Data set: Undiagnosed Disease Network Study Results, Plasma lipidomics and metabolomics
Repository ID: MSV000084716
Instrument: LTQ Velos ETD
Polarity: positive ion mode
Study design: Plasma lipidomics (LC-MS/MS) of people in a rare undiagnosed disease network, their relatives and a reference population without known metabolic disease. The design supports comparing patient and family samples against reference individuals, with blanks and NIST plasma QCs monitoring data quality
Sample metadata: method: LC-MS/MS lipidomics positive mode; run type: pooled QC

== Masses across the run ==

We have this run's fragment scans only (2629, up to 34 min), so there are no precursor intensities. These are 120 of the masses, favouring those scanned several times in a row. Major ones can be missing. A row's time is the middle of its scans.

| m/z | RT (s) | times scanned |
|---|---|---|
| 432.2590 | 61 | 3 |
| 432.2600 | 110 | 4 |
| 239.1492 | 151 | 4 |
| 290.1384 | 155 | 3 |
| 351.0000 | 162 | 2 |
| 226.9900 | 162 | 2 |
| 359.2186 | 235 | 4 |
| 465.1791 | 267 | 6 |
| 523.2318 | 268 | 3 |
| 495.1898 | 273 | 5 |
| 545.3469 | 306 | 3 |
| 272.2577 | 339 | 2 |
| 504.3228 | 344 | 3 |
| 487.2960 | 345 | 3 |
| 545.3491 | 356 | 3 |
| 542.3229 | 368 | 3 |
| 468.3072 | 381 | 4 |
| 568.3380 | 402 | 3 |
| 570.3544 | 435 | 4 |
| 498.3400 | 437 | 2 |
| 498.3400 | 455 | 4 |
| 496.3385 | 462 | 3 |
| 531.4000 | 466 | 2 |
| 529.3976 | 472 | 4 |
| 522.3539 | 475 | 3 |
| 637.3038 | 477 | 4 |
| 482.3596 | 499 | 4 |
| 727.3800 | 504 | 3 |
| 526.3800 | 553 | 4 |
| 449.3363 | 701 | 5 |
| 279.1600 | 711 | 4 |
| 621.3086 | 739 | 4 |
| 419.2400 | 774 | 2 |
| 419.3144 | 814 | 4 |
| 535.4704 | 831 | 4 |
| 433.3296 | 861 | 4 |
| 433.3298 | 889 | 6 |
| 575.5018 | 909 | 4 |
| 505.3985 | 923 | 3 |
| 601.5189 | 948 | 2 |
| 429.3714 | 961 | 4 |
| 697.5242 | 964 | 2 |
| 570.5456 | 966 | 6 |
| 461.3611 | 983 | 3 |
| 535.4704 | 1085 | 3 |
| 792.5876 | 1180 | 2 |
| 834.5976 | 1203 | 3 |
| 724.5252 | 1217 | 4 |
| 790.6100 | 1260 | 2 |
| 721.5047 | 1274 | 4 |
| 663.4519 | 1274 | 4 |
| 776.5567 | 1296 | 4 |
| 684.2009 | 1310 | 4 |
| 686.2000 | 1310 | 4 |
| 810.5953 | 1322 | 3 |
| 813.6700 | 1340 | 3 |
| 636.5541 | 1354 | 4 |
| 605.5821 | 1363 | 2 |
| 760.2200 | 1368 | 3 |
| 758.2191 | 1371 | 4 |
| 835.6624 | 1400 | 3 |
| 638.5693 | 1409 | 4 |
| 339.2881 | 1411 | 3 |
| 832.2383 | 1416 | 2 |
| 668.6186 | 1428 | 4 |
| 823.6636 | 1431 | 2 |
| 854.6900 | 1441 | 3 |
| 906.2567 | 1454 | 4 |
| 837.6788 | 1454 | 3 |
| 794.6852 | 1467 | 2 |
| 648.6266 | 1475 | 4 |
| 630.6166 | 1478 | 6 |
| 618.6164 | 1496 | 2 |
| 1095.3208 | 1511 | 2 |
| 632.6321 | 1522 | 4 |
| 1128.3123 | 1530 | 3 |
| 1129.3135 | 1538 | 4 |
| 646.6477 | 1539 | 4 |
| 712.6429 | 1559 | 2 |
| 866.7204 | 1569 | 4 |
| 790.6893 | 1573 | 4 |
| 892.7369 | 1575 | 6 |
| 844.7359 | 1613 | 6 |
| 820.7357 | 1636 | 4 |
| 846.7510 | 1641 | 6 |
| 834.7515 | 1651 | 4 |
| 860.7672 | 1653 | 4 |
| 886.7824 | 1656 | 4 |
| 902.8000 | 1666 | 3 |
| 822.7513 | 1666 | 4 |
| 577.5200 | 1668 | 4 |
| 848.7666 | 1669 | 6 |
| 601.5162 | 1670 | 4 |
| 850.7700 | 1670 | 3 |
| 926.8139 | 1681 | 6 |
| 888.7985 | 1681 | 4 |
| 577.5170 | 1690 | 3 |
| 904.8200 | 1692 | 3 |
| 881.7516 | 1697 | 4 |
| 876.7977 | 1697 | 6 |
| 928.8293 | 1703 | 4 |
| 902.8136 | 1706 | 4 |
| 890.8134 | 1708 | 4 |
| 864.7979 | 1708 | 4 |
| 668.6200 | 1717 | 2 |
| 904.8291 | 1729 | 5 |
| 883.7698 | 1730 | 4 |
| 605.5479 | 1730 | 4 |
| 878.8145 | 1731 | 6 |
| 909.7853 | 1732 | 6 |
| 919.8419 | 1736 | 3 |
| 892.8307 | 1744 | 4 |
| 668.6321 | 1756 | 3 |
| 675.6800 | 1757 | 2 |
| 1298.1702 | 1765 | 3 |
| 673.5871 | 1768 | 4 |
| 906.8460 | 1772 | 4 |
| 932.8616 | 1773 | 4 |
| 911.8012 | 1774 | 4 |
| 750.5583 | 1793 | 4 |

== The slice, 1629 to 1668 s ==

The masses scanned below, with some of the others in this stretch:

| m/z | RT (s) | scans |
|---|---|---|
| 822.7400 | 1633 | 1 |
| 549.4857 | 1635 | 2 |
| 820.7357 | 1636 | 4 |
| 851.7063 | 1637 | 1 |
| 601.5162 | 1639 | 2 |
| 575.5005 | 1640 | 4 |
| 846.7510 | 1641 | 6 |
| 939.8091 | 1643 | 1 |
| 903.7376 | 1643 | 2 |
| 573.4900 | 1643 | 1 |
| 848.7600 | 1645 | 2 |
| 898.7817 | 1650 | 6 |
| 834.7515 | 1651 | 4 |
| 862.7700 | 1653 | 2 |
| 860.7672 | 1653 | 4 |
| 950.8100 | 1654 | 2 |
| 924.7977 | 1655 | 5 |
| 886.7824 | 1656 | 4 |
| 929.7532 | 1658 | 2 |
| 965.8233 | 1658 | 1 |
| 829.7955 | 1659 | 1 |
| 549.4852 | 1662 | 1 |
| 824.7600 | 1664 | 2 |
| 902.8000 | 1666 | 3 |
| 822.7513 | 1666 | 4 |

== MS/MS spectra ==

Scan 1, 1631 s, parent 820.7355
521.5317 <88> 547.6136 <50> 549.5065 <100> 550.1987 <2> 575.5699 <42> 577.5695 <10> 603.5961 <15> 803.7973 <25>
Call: Ion formula C51H98NO6+; adduct and structure open. A better scan would help confirm this.

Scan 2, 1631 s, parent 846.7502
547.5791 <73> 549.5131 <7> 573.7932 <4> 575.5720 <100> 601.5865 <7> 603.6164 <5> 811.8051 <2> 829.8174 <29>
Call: Best ion formula, uncertain: C53H100NO6+. A better scan would help confirm this.

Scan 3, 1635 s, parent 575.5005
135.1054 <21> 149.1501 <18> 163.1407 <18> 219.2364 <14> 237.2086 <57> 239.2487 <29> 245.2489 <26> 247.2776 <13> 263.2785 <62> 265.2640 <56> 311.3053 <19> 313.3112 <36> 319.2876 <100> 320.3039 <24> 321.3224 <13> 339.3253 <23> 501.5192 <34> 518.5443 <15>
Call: Ion formula C37H67O4+; adduct and structure open. A better scan would help confirm this.

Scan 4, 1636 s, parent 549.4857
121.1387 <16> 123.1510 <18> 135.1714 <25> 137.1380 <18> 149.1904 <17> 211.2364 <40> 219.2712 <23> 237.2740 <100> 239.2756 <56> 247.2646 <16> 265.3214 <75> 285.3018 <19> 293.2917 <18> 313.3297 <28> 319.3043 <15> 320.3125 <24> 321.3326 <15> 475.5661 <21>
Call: Ion formula C35H65O4+; adduct and structure open. A better scan would help confirm this.

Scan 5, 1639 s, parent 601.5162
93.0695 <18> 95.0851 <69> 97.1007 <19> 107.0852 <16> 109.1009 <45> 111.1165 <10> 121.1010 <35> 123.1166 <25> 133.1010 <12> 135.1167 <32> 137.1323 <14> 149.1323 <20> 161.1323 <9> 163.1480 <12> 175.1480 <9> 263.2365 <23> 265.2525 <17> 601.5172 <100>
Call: Ion C39H69O4+, likely [M+H-H2O]+ of C39H70O5; structure open. Estimated probability 0.85.
Peaks:
93.0695 = C7H9+
95.0851 = C7H11+
97.1007 = C7H13+
107.0852 = C8H11+
109.1009 = C8H13+
111.1165 = C8H15+
121.1010 = C9H13+
123.1166 = C9H15+
133.1010 = C10H13+
135.1167 = C10H15+
137.1323 = C10H17+
149.1323 = C11H17+
161.1323 = C12H17+
163.1480 = C12H19+
175.1480 = C13H19+
263.2365 = C18H31O+
265.2525 = C18H33O+
601.5172 = precursor

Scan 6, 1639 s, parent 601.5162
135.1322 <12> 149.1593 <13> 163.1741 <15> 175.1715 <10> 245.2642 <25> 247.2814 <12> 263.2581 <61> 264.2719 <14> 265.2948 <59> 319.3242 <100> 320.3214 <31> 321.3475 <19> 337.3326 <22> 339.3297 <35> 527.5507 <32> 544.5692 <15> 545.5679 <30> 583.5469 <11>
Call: Best ion formula, uncertain: C39H69O4+. A better scan would help confirm this.

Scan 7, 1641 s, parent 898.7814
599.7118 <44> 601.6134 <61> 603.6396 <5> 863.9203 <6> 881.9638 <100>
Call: Best ion formula, uncertain: C57H104NO6+.

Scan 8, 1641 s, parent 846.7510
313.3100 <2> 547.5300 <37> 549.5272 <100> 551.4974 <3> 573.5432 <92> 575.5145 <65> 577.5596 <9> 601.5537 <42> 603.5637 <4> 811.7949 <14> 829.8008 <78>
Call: Best ion formula, uncertain: C53H100NO6+. A better scan would help confirm this.

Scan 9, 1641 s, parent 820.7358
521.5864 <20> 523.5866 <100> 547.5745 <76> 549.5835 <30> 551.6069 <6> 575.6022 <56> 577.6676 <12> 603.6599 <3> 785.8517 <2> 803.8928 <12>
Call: Ion formula C51H98NO6+; adduct and structure open. A better scan would help confirm this.

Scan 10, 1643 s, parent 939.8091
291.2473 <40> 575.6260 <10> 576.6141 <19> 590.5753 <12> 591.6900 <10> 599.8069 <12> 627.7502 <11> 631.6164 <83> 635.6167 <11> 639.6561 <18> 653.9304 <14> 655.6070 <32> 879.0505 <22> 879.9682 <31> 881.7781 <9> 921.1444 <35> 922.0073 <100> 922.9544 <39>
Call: Best ion formula, uncertain: C59H107N2O6+. Another ion of the same compound would help confirm this.

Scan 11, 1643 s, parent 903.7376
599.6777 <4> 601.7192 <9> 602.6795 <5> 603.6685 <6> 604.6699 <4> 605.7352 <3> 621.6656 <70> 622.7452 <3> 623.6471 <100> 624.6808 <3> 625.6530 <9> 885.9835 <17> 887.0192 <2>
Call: Ion C57H100NaO6+, likely [M+Na]+ of C57H100O6; structure open. Estimated probability 0.92. Class: Glycerolipids. A better scan would help confirm this.

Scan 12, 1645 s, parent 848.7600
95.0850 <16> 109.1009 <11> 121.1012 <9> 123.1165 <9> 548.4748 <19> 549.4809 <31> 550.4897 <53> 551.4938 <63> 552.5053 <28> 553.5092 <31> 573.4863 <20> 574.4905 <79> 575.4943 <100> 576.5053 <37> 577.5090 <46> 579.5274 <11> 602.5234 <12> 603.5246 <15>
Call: Ion formula C53H100NO6+; adduct and structure open. The selected precursor is its M+2 isotope peak.

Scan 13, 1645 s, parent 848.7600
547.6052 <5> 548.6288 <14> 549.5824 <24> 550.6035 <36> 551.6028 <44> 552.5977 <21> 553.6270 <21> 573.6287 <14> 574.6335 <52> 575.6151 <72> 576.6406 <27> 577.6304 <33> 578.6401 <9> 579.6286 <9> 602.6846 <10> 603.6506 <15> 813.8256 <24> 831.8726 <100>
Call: Ion formula C53H100NO6+; adduct and structure open. The selected precursor is its M+2 isotope peak.

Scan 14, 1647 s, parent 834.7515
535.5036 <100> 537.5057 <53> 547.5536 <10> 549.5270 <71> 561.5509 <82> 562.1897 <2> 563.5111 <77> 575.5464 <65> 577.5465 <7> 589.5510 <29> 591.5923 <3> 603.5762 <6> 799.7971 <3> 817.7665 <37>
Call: Ion formula C52H100NO6+; adduct and structure open.

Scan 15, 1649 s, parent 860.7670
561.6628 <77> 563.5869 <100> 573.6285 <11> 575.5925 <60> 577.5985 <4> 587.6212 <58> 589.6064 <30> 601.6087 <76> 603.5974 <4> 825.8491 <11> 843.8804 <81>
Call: Best ion formula, uncertain: C54H102NO6+. A better scan would help confirm this.

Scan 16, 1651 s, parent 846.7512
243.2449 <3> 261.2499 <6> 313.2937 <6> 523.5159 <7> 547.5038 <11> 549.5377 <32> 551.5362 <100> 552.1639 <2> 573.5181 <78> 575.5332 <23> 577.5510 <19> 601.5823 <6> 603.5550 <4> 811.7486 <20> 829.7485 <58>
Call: Best ion formula, uncertain: C53H100NO6+. A better scan would help confirm this.

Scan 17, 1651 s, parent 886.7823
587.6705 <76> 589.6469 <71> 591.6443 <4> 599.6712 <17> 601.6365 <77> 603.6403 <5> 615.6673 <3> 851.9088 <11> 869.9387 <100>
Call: Best ion formula, uncertain: C56H104NO6+.

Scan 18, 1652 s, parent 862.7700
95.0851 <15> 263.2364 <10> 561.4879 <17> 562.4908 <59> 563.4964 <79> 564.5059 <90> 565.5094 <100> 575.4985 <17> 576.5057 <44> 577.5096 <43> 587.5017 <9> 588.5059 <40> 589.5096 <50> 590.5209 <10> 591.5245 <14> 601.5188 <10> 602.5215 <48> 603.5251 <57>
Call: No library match. No formula scored well. Small ions: 95.0851 C7H11+.

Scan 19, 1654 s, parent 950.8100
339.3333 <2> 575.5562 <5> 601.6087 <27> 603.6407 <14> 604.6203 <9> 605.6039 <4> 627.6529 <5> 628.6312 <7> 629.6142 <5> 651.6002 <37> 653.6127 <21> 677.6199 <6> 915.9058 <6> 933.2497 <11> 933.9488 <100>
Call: Ion formula C61H108NO6+; adduct and structure open. A better scan would help confirm this. Much of the strong signal is not assigned to this ion.

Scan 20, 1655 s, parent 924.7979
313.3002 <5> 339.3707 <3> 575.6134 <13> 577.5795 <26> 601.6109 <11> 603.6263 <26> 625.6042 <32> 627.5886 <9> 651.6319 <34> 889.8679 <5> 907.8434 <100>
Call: Best ion formula, uncertain: C59H106NO6+.

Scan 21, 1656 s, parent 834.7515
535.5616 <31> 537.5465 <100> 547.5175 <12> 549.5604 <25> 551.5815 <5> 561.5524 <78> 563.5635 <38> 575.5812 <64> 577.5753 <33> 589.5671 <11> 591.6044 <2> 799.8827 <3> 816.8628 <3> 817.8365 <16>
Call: Best ion formula, uncertain: C52H100NO6+.

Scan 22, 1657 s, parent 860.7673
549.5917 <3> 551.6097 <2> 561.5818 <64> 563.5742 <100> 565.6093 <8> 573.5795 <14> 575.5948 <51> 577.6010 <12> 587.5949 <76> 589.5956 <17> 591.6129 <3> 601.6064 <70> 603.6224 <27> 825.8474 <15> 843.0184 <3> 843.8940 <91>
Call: Best ion formula, uncertain: C54H102NO6+.

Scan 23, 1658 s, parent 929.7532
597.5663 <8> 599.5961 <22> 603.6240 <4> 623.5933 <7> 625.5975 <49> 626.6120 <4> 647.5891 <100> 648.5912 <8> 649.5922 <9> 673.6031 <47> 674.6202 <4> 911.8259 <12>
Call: Ion formula C59H102NaO6+; adduct and structure open. A better scan would help confirm this.

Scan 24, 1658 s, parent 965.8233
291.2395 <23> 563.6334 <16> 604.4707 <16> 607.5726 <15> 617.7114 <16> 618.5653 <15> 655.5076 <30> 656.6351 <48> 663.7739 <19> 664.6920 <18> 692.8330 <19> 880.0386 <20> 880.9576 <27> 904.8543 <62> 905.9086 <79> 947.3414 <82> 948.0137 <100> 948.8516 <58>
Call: Best ion formula, uncertain: C61H109N2O6+. Another ion of the same compound would help confirm this.

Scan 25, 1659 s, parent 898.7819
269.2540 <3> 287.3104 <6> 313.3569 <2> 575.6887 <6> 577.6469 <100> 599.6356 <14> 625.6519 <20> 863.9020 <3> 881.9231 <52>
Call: Best ion formula, uncertain: C57H104NO6+.

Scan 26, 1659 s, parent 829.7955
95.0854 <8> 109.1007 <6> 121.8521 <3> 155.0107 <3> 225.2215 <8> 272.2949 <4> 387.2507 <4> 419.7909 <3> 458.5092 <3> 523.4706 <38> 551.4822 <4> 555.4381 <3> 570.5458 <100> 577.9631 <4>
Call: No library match. No formula scored well. Small ions: 109.1007 C8H13+, 95.0854 C7H11+.

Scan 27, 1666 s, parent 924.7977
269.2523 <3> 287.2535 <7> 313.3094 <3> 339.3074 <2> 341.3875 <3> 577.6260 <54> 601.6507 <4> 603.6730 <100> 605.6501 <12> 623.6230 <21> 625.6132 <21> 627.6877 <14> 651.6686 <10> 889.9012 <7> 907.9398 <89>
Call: Best ion formula, uncertain: C59H106NO6+.

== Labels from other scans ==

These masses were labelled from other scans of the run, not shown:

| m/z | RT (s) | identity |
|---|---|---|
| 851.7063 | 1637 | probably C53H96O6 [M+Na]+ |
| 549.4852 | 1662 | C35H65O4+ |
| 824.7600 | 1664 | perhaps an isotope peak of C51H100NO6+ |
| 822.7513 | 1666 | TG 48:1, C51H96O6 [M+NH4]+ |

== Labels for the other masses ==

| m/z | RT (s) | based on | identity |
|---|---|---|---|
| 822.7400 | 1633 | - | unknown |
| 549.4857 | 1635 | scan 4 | probably C35H65O4+ |
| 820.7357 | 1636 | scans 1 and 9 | probably C51H98NO6+ |
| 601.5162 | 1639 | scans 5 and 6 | probably C39H70O5 [M+H-H2O]+ |
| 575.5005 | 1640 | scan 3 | probably C37H67O4+ |
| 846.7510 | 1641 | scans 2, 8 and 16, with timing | probably [M+NH4]+ of the molecule that gives 851.7063 (C53H96O6) |
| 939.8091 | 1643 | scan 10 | tentatively C59H107N2O6+ |
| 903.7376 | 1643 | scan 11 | probably C57H100O6 [M+Na]+ |
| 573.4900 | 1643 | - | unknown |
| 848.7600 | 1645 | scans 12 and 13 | perhaps an isotope peak of C53H100NO6+ |
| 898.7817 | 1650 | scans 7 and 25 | tentatively C57H104NO6+ |
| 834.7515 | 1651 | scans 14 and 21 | probably C52H100NO6+ |
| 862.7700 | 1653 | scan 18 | unknown |
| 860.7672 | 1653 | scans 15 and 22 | tentatively C54H102NO6+ |
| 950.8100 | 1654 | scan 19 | probably C61H108NO6+ (the spectrum may be mixed) |
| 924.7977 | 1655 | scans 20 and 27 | tentatively C59H106NO6+ |
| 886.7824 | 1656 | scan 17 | tentatively C56H104NO6+ |
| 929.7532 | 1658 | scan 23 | probably C59H102NaO6+ |
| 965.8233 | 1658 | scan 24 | tentatively C61H109N2O6+ |
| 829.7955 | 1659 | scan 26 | unknown |
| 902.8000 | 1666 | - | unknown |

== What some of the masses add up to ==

- At 1637 s, 2 masses probably come from one molecule, C53H96O6: 851.7063 [M+Na]+ and 846.7510 [M+NH4]+.